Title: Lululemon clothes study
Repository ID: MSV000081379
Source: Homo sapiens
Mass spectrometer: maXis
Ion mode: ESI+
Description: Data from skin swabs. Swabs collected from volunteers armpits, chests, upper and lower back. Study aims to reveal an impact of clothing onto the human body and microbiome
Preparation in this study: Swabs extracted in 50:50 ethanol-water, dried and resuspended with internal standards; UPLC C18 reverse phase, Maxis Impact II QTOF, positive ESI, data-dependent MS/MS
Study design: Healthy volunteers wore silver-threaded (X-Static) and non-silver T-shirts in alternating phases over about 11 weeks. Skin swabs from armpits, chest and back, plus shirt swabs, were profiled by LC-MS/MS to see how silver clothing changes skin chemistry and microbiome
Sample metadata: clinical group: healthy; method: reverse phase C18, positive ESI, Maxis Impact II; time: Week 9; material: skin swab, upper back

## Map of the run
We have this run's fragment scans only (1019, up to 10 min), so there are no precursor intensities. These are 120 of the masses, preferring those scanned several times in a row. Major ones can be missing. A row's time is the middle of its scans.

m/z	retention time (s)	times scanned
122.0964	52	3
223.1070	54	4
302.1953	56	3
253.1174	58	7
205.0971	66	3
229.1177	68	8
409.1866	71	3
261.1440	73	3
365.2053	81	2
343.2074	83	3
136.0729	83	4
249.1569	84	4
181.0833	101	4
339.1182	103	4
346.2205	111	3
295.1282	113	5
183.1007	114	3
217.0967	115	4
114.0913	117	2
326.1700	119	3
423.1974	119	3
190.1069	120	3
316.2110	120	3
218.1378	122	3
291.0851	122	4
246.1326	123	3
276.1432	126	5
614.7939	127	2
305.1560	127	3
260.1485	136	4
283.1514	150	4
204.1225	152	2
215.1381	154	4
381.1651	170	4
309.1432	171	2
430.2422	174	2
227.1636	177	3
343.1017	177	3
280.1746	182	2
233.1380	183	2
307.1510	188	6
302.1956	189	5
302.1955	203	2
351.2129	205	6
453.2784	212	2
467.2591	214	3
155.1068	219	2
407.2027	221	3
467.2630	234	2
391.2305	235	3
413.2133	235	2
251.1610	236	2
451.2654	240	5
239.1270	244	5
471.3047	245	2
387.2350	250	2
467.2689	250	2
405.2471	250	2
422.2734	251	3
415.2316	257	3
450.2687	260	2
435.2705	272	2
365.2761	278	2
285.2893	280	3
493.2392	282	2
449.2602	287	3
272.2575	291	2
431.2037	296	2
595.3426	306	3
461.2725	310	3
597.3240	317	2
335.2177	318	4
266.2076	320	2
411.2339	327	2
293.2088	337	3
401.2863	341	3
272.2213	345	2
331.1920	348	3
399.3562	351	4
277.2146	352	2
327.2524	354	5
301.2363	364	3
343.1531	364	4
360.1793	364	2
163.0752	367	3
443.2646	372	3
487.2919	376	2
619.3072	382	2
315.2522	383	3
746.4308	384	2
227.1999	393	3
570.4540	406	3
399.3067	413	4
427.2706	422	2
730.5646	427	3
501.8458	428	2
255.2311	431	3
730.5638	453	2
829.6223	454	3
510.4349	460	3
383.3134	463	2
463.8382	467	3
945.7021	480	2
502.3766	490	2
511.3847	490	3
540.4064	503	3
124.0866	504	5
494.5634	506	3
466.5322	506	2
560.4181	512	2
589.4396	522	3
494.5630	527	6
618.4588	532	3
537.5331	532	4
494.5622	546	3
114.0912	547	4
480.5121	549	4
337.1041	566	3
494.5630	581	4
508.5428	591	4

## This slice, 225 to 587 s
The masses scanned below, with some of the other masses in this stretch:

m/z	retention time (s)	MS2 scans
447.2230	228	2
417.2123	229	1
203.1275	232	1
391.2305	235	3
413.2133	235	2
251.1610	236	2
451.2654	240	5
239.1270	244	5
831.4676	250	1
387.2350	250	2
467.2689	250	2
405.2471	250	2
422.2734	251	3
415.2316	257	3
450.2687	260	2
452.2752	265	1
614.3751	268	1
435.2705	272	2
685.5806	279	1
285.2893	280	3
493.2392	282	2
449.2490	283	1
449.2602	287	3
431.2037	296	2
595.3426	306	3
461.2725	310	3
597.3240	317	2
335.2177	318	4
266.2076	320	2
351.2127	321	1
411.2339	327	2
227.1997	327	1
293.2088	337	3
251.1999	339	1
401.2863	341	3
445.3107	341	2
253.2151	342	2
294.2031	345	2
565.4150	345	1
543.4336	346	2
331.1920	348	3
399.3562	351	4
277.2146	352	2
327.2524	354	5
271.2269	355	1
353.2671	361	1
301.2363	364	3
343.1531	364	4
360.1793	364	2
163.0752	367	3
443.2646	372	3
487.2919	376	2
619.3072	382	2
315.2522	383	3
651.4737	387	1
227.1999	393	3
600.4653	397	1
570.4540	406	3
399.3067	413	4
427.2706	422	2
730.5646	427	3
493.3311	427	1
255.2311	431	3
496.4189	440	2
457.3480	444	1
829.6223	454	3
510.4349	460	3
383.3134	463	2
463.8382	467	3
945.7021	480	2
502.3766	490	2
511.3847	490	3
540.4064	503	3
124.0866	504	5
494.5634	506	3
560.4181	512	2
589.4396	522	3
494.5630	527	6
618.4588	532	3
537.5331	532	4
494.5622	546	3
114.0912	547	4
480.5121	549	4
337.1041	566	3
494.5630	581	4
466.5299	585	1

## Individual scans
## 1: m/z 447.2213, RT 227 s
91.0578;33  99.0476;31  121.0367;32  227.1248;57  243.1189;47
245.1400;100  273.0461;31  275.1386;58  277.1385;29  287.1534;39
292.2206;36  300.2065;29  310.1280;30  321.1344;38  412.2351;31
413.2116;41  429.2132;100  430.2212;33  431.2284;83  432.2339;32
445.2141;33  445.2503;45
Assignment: Precursor loses H2O to 429.2132. Ranked ion formulas (unconfirmed): C20H32N4NaO6+ 0.12.

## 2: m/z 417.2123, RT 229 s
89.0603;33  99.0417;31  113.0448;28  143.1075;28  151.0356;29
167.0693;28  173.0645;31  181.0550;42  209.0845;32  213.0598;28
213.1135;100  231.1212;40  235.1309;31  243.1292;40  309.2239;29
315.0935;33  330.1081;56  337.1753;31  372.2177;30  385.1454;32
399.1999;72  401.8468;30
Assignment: Precursor loses H2O to 399.1999. Small ions: 89.0603 C4H9O2+. Often a marker: 89.0603 (polyethylene glycol unit); isomers are possible.

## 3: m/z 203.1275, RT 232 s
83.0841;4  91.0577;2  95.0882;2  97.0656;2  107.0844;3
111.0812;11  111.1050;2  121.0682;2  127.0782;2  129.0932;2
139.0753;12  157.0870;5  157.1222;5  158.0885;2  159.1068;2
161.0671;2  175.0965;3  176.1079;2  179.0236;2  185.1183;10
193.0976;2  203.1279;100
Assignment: Ion C10H19O4+, likely [M+H]+ of C10H18O4; structure open.
Annotated peaks:
- 203.1279 C10H19O4+ precursor
- 185.1183 C10H17O3+ (loss of H2O)
- 175.0965 C8H15O4+ (loss of C2H4)
- 157.1222 C9H17O2+ (loss of CH2O2)
- 157.0870 C8H13O3+ (loss of C2H6O)
- 139.0753 C8H11O2+
- 111.0812 C7H11O+ (loss of C3H8O3)
- 107.0844 C8H11+
- 97.0656 C6H9O+ (loss of C4H10O3)
- 83.0841 C6H11+ (loss of C4H8O4)
Structure candidates for C10H18O4 [M+H]+, most likely first:
- 8-ethoxy-8-oxooctanoic acid, CCOC(=O)CCCCCCC(=O)O 15%
- none of these 85%

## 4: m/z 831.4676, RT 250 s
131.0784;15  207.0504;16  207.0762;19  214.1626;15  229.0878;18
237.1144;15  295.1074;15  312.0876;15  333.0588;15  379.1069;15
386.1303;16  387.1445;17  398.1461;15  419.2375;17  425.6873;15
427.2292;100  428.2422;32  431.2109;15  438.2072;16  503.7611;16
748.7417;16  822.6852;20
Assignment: Tentative composition C40H72NaO16+.
Annotated peaks:
- 237.1144 C13H17O4+
- 229.0878 C14H13O3+
- 207.0504 C7H11O7+

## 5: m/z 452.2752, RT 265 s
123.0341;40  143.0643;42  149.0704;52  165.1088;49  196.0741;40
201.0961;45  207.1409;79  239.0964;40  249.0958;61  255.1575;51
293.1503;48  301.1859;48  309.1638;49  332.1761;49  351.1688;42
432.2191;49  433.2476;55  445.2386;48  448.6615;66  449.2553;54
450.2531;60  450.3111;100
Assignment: Tentative composition C21H40NO9+. What was isolated is the M+2 isotope of that ion.

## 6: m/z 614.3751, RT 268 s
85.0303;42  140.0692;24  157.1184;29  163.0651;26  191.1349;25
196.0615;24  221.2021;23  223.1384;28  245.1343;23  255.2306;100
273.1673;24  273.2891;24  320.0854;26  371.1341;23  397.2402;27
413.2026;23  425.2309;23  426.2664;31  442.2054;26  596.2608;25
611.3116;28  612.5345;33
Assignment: Tentative composition C28H56NO13+. This ion alone may not settle the call.

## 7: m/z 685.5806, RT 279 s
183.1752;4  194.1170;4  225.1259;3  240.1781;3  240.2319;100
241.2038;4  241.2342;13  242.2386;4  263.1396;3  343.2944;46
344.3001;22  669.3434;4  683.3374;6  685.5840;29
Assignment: Ion formula C38H77N4O6+; adduct and structure open.
Annotated peaks:
- 685.5840 C38H77N4O6+ precursor
- 343.2944 C19H39N2O3+
- 240.2319 C15H30NO+

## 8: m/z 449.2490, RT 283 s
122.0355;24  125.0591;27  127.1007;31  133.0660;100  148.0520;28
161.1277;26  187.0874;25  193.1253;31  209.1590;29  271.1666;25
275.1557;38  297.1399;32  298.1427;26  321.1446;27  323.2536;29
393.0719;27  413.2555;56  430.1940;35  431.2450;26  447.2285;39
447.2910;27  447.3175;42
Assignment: Unassigned.

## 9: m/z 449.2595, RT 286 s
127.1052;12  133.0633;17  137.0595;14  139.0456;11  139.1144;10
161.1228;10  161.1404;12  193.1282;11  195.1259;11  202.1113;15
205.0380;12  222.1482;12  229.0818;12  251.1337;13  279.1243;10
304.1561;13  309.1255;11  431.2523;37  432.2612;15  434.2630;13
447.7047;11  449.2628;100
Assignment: Precursor loses H2O to 431.2523. Small ions: 161.1404 C6H17N4O+. Ranked ion formulas (unconfirmed): C19H37N4O8+ 0.18.

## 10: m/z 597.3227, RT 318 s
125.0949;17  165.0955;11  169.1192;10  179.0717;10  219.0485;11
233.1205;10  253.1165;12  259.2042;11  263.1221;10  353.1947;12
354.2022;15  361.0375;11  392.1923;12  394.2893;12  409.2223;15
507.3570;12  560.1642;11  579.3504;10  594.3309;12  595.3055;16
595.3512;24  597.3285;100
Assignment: Tentative composition C29H50NaO11+. This ion alone may not settle the call.
Annotated peaks:
- 597.3285 C29H50NaO11+ precursor
- 179.0717 C10H11O3+
- 169.1192 C8H18NaO2+

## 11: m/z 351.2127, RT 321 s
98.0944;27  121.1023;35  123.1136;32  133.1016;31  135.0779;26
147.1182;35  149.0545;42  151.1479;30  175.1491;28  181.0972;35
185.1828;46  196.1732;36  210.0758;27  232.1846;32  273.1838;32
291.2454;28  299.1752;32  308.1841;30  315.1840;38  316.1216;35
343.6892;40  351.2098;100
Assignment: Small ions: 121.1023 C9H13+.

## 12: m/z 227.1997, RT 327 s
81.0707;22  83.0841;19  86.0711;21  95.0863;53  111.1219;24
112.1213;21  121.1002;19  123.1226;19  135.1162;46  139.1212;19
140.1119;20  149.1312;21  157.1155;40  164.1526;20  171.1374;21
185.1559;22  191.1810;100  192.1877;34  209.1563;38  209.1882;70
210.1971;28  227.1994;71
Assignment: Ion formula C14H27O2+; adduct and structure open.
Annotated peaks:
- 227.1994 C14H27O2+ precursor
- 209.1882 C14H25O+ (loss of H2O)
- 191.1810 C14H23+ (loss of 2 H2O)
- 185.1559 C11H21O2+ (loss of C3H6)
- 171.1374 C10H19O2+ (loss of C4H8)
- 149.1312 C11H17+
- 121.1002 C9H13+
- 95.0863 C7H11+ (loss of C7H16O2)
- 83.0841 C6H11+ (loss of C8H16O2)
- 81.0707 C6H9+ (loss of C8H18O2)

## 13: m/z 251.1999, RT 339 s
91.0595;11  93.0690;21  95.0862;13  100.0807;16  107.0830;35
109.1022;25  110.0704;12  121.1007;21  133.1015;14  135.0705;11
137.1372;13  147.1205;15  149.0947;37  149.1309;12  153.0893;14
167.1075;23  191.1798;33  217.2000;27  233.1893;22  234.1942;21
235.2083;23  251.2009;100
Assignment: Ion formula C16H27O2+; adduct and structure open.

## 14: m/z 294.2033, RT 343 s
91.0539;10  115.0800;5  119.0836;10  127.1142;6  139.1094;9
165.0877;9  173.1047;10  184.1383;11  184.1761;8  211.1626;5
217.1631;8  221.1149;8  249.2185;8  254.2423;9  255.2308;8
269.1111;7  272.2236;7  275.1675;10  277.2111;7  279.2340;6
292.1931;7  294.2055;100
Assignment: Ion formula C15H29NNaO3+; adduct and structure open. This ion alone may not settle the call.

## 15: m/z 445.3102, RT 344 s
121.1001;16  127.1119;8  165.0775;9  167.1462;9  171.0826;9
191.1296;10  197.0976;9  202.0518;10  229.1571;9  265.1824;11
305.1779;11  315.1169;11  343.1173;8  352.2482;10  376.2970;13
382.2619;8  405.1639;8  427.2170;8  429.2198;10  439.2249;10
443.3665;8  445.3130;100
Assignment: Tentative composition C22H46NaO7+. This ion alone may not settle the call.

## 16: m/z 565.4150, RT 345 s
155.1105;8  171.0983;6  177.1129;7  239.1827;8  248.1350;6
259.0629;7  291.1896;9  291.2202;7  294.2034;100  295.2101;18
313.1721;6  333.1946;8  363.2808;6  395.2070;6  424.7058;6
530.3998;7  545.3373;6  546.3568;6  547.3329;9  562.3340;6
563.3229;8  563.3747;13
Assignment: [2M+Na]+ of C15H29NO3; a weak lead is 2-(dodecanoylamino)propanoic acid, CCCCCCCCCCCC(=O)NC(C)C(=O)O or something close to it. This ion alone may not settle the call.
Annotated peaks:
- 313.1721 C13H26N2NaO5+
- 295.2101 C14H31O6+
- 291.1896 C13H27N2O5+
- 171.0983 C7H16NaO3+

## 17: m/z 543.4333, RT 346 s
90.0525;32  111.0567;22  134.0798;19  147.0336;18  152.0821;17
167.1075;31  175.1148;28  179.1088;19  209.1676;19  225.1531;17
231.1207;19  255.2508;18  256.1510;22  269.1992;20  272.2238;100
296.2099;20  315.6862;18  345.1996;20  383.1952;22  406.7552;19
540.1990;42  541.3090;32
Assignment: Comes out with scan 16, and together they fit one molecule, C15H29NO3, as [2M+Na]+ there and [2M+H]+ here. So this ion is probably C30H59N2O6+.

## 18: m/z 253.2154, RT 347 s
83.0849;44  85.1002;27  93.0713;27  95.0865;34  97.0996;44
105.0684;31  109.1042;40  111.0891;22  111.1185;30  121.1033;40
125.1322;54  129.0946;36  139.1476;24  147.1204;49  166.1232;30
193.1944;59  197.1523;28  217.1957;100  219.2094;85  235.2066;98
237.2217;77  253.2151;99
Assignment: Ion formula C16H29O2+; adduct and structure open.
Annotated peaks:
- 253.2151 C16H29O2+ precursor
- 235.2066 C16H27O+ (loss of H2O)
- 217.1957 C16H25+ (loss of 2 H2O)
- 197.1523 C12H21O2+ (loss of C4H8)
- 193.1944 C14H25+ (loss of C2H4O2)
- 139.1476 C10H19+ (loss of C6H10O2)
- 125.1322 C9H17+ (loss of C7H12O2)
- 111.1185 C8H15+ (loss of C8H14O2)
- 105.0684 C8H9+
- 97.0996 C7H13+ (loss of C9H16O2)
- 95.0865 C7H11+ (loss of C9H18O2)
- 93.0713 C7H9+ (loss of C9H20O2)
- 85.1002 C6H13+ (loss of C10H16O2)
- 83.0849 C6H11+ (loss of C10H18O2)

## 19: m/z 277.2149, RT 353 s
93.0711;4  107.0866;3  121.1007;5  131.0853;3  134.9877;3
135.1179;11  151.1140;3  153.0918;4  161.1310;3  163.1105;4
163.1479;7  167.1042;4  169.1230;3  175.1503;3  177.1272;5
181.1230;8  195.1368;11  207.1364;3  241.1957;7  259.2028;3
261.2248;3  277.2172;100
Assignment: Ion formula C18H29O2+; adduct and structure open.
Annotated peaks:
- 277.2172 C18H29O2+ precursor
- 259.2028 C18H27O+ (loss of H2O)
- 241.1957 C18H25+ (loss of 2 H2O)
- 207.1364 C13H19O2+ (loss of C5H10)
- 195.1368 C12H19O2+ (loss of C6H10)
- 181.1230 C11H17O2+ (loss of C7H12)
- 177.1272 C12H17O+ (loss of C6H12O)
- 175.1503 C13H19+ (loss of C5H10O2)
- 169.1230 C10H17O2+ (loss of C8H12)
- 163.1479 C12H19+ (loss of C6H10O2)
- 163.1105 C11H15O+ (loss of C7H14O)
- 161.1310 C12H17+ (loss of C6H12O2)
- 153.0918 C9H13O2+ (loss of C9H16)
- 135.1179 C10H15+ (loss of C8H14O2)
- 131.0853 C10H11+ (loss of C8H18O2)
- 121.1007 C9H13+ (loss of C9H16O2)
- 107.0866 C8H11+ (loss of C10H18O2)
- 93.0711 C7H9+ (loss of C11H20O2)

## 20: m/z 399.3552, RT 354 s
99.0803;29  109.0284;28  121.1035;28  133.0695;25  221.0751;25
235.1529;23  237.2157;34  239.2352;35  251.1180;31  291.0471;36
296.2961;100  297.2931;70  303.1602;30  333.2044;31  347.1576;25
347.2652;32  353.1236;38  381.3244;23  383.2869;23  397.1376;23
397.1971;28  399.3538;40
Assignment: Tentative composition C23H47N2O3+. This scan alone may not settle the call. Some main peaks are unassigned, so the spectrum may be mixed.

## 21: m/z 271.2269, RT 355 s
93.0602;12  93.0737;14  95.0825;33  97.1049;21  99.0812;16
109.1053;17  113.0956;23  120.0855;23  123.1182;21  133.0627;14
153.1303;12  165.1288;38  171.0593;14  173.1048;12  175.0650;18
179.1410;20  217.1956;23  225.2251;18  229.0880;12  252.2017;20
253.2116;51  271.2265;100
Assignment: Tentative composition C16H31O3+. Some main peaks are unassigned, so the spectrum may be mixed.

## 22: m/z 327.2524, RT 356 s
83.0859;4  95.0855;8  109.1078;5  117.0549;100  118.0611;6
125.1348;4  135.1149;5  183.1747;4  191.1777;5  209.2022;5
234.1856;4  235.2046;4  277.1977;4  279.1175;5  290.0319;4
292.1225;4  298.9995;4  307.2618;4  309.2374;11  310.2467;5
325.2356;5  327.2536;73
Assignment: Tentative composition C19H35O4+.
Annotated peaks:
- 327.2536 C19H35O4+ precursor
- 235.2046 C16H27O+ (loss of C3H8O3)
- 191.1777 C14H23+ (loss of C5H12O4)
- 183.1747 C12H23O+ (loss of C7H12O3)
- 117.0549 C5H9O3+
- 95.0855 C7H11+
- 83.0859 C6H11+

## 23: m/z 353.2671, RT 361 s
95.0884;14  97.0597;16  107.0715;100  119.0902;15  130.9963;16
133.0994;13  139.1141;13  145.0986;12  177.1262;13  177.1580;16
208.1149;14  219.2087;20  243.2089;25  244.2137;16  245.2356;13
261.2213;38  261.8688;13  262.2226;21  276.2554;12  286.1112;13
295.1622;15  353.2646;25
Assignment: Tentative composition C21H37O4+. This scan alone may not settle the call. Some main peaks are unassigned, so the spectrum may be mixed.

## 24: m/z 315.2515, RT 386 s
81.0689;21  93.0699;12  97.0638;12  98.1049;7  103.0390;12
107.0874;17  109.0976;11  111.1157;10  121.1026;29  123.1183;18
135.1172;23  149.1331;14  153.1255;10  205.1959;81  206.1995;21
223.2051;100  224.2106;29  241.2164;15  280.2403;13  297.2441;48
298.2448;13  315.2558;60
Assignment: Ion C18H35O4+, likely [M+H]+ of C18H34O4; structure open. Likely class: Glycerolipids.
Annotated peaks:
- 315.2558 C18H35O4+ precursor
- 297.2441 C18H33O3+ (loss of H2O)
- 241.2164 C15H29O2+ (loss of C3H6O2)
- 223.2051 C15H27O+ (loss of C3H8O3)
- 205.1959 C15H25+
- 149.1331 C11H17+
- 135.1172 C10H15+
- 123.1183 C9H15+ (loss of C9H20O4)
- 121.1026 C9H13+
- 111.1157 C8H15+
- 107.0874 C8H11+
- 103.0390 C4H7O3+
- 97.0638 C6H9O+
- 93.0699 C7H9+
- 81.0689 C6H9+

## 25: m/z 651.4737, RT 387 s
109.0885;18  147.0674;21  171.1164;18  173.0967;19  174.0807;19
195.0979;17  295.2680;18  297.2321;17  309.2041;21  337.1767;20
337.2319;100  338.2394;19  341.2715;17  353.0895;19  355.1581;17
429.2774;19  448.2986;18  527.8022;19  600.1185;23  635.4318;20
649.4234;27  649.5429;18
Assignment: Ion formula C36H68NaO8+; adduct and structure open. This ion alone may not settle the call.

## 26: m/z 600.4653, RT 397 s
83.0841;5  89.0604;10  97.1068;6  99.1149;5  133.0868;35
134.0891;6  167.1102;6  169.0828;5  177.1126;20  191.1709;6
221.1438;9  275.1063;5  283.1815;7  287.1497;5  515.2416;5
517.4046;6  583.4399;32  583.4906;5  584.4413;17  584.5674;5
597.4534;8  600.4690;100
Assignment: Ion formula C30H66NO10+; adduct and structure open.
Annotated peaks:
- 600.4690 C30H66NO10+ precursor
- 584.4413 C29H62NO10+ (loss of CH4)
- 583.4399 C30H63O10+ (loss of NH3)
- 517.4046 C29H57O7+
- 287.1497 C14H23O6+
- 177.1126 C8H17O4+
- 133.0868 C6H13O3+
- 89.0604 C4H9O2+
- 83.0841 C6H11+

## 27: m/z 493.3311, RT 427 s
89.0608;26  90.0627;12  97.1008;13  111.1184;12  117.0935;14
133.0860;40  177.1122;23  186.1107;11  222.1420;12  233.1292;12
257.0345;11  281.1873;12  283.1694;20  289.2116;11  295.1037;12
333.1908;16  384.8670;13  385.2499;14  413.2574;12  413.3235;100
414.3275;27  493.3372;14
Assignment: Small ions: 111.1184 C8H15+, 97.1008 C7H13+, 89.0608 C4H9O2+. Often a marker: 89.0608 (polyethylene glycol unit); isomers are possible.

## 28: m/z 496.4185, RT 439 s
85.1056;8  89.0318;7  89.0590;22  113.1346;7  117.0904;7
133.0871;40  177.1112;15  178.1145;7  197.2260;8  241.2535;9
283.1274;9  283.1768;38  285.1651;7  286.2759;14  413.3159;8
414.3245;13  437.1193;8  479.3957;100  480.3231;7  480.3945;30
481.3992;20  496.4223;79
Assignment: Ion formula C26H58NO7+; adduct and structure open. Likely class: Organooxygen compounds.
Annotated peaks:
- 496.4223 C26H58NO7+ precursor
- 480.3945 C25H54NO7+ (loss of CH4)
- 479.3957 C26H55O7+ (loss of NH3)
- 283.1768 C12H27O7+
- 241.2535 C16H33O+
- 197.2260 C14H29+
- 117.0904 C6H13O2+

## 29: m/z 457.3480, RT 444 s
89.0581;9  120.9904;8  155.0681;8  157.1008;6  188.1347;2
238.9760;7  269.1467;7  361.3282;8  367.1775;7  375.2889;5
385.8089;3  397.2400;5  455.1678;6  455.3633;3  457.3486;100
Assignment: Ion C24H50NaO6+, likely [M+Na]+ of C24H50O6; structure open. Likely class: Organooxygen compounds. This ion alone may not settle the call.
Annotated peaks:
- 457.3486 C24H50NaO6+ precursor
- 361.3282 C21H45O4+ (loss of C3H5NaO2)
- 157.1008 C12H13+
- 155.0681 C6H12NaO3+

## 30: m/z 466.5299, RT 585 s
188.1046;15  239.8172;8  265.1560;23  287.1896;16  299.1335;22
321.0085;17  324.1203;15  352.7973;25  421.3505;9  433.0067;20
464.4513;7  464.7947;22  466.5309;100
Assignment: Tentative composition C32H68N+. This scan alone may not settle the call. Some main peaks are unassigned, so the spectrum may be mixed.

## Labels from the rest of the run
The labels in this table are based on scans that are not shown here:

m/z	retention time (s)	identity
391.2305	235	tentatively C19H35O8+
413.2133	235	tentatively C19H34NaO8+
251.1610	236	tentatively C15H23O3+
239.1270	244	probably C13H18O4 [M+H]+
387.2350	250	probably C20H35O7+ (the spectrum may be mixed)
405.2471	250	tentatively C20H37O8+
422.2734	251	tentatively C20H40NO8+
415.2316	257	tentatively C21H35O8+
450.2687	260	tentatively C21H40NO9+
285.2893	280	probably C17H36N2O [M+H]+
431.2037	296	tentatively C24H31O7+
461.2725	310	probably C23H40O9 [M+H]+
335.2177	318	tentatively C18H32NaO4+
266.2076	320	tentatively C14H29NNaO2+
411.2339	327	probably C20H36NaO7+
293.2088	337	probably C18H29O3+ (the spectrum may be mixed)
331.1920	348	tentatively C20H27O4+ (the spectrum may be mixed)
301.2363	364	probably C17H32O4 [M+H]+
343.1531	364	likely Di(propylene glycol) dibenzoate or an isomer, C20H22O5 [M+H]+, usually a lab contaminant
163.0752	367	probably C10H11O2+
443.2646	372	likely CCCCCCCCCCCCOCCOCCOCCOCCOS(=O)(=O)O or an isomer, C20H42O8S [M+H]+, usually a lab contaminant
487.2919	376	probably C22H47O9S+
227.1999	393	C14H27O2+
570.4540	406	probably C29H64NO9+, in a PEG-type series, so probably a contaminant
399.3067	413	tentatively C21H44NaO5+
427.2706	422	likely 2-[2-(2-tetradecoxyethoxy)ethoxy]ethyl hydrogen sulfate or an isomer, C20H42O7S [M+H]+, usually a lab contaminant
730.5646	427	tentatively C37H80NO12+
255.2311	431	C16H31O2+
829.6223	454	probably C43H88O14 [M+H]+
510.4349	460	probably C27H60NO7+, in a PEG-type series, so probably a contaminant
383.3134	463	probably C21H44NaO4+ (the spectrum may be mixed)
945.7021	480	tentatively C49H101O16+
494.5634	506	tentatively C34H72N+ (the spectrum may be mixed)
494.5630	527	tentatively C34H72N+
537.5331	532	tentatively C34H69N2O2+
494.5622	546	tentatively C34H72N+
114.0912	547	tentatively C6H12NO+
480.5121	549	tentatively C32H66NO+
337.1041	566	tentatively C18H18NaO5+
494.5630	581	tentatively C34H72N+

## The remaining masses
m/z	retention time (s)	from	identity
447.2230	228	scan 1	not assigned
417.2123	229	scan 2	not assigned
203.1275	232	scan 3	probably C10H18O4 [M+H]+
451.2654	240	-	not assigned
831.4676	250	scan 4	tentatively C40H72NaO16+
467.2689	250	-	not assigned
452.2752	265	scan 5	perhaps an isotope peak of C21H40NO9+
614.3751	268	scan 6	tentatively C28H56NO13+
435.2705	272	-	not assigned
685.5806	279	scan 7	C38H77N4O6+
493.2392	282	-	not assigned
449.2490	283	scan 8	not assigned
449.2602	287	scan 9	not assigned
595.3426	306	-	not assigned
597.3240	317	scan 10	tentatively C29H50NaO11+
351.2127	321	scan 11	not assigned
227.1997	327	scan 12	C14H27O2+
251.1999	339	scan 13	probably C16H27O2+
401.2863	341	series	probably a PEG-type polymer or detergent, one of a series with steps of C2H4O
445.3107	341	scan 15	tentatively C22H46NaO7+, in a PEG-type series, so probably a contaminant
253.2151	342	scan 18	C16H29O2+
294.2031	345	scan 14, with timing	probably [M+Na]+ of the molecule that gives 565.4150 (tentatively 2-(dodecanoylamino)propanoic acid or an isomer)
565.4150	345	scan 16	tentatively 2-(dodecanoylamino)propanoic acid or an isomer, C15H29NO3 [2M+Na]+
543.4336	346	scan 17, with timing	probably [2M+H]+ of the molecule that gives 565.4150 (tentatively 2-(dodecanoylamino)propanoic acid or an isomer)
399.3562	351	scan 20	tentatively C23H47N2O3+ (the spectrum may be mixed)
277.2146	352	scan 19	C18H29O2+
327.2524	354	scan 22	tentatively C19H35O4+
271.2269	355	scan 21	tentatively C16H31O3+ (the spectrum may be mixed)
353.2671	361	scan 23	tentatively C21H37O4+ (the spectrum may be mixed)
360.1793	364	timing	probably [M+NH4]+ of the molecule that gives 343.1531 (likely Di(propylene glycol) dibenzoate or an isomer), usually a lab contaminant
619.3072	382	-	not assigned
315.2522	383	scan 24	probably C18H34O4 [M+H]+
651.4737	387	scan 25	probably C36H68NaO8+
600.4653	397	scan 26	C30H66NO10+
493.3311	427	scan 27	not assigned
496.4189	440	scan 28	C26H58NO7+
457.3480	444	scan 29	probably C24H50O6 [M+Na]+
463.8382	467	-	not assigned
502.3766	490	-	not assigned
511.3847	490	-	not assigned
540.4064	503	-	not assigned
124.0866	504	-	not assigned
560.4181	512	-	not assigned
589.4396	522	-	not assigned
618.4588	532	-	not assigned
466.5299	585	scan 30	tentatively C32H68N+ (the spectrum may be mixed)

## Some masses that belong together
- At 345 s, 3 masses probably come from one molecule, tentatively 2-(dodecanoylamino)propanoic acid or an isomer (C15H29NO3): 565.4150 [2M+Na]+, 294.2031 [M+Na]+ and 543.4336 [2M+H]+.
- At 364 s, 2 masses probably come from one molecule, likely Di(propylene glycol) dibenzoate or an isomer (C20H22O5), usually a lab contaminant: 343.1531 [M+H]+ and 360.1793 [M+NH4]+.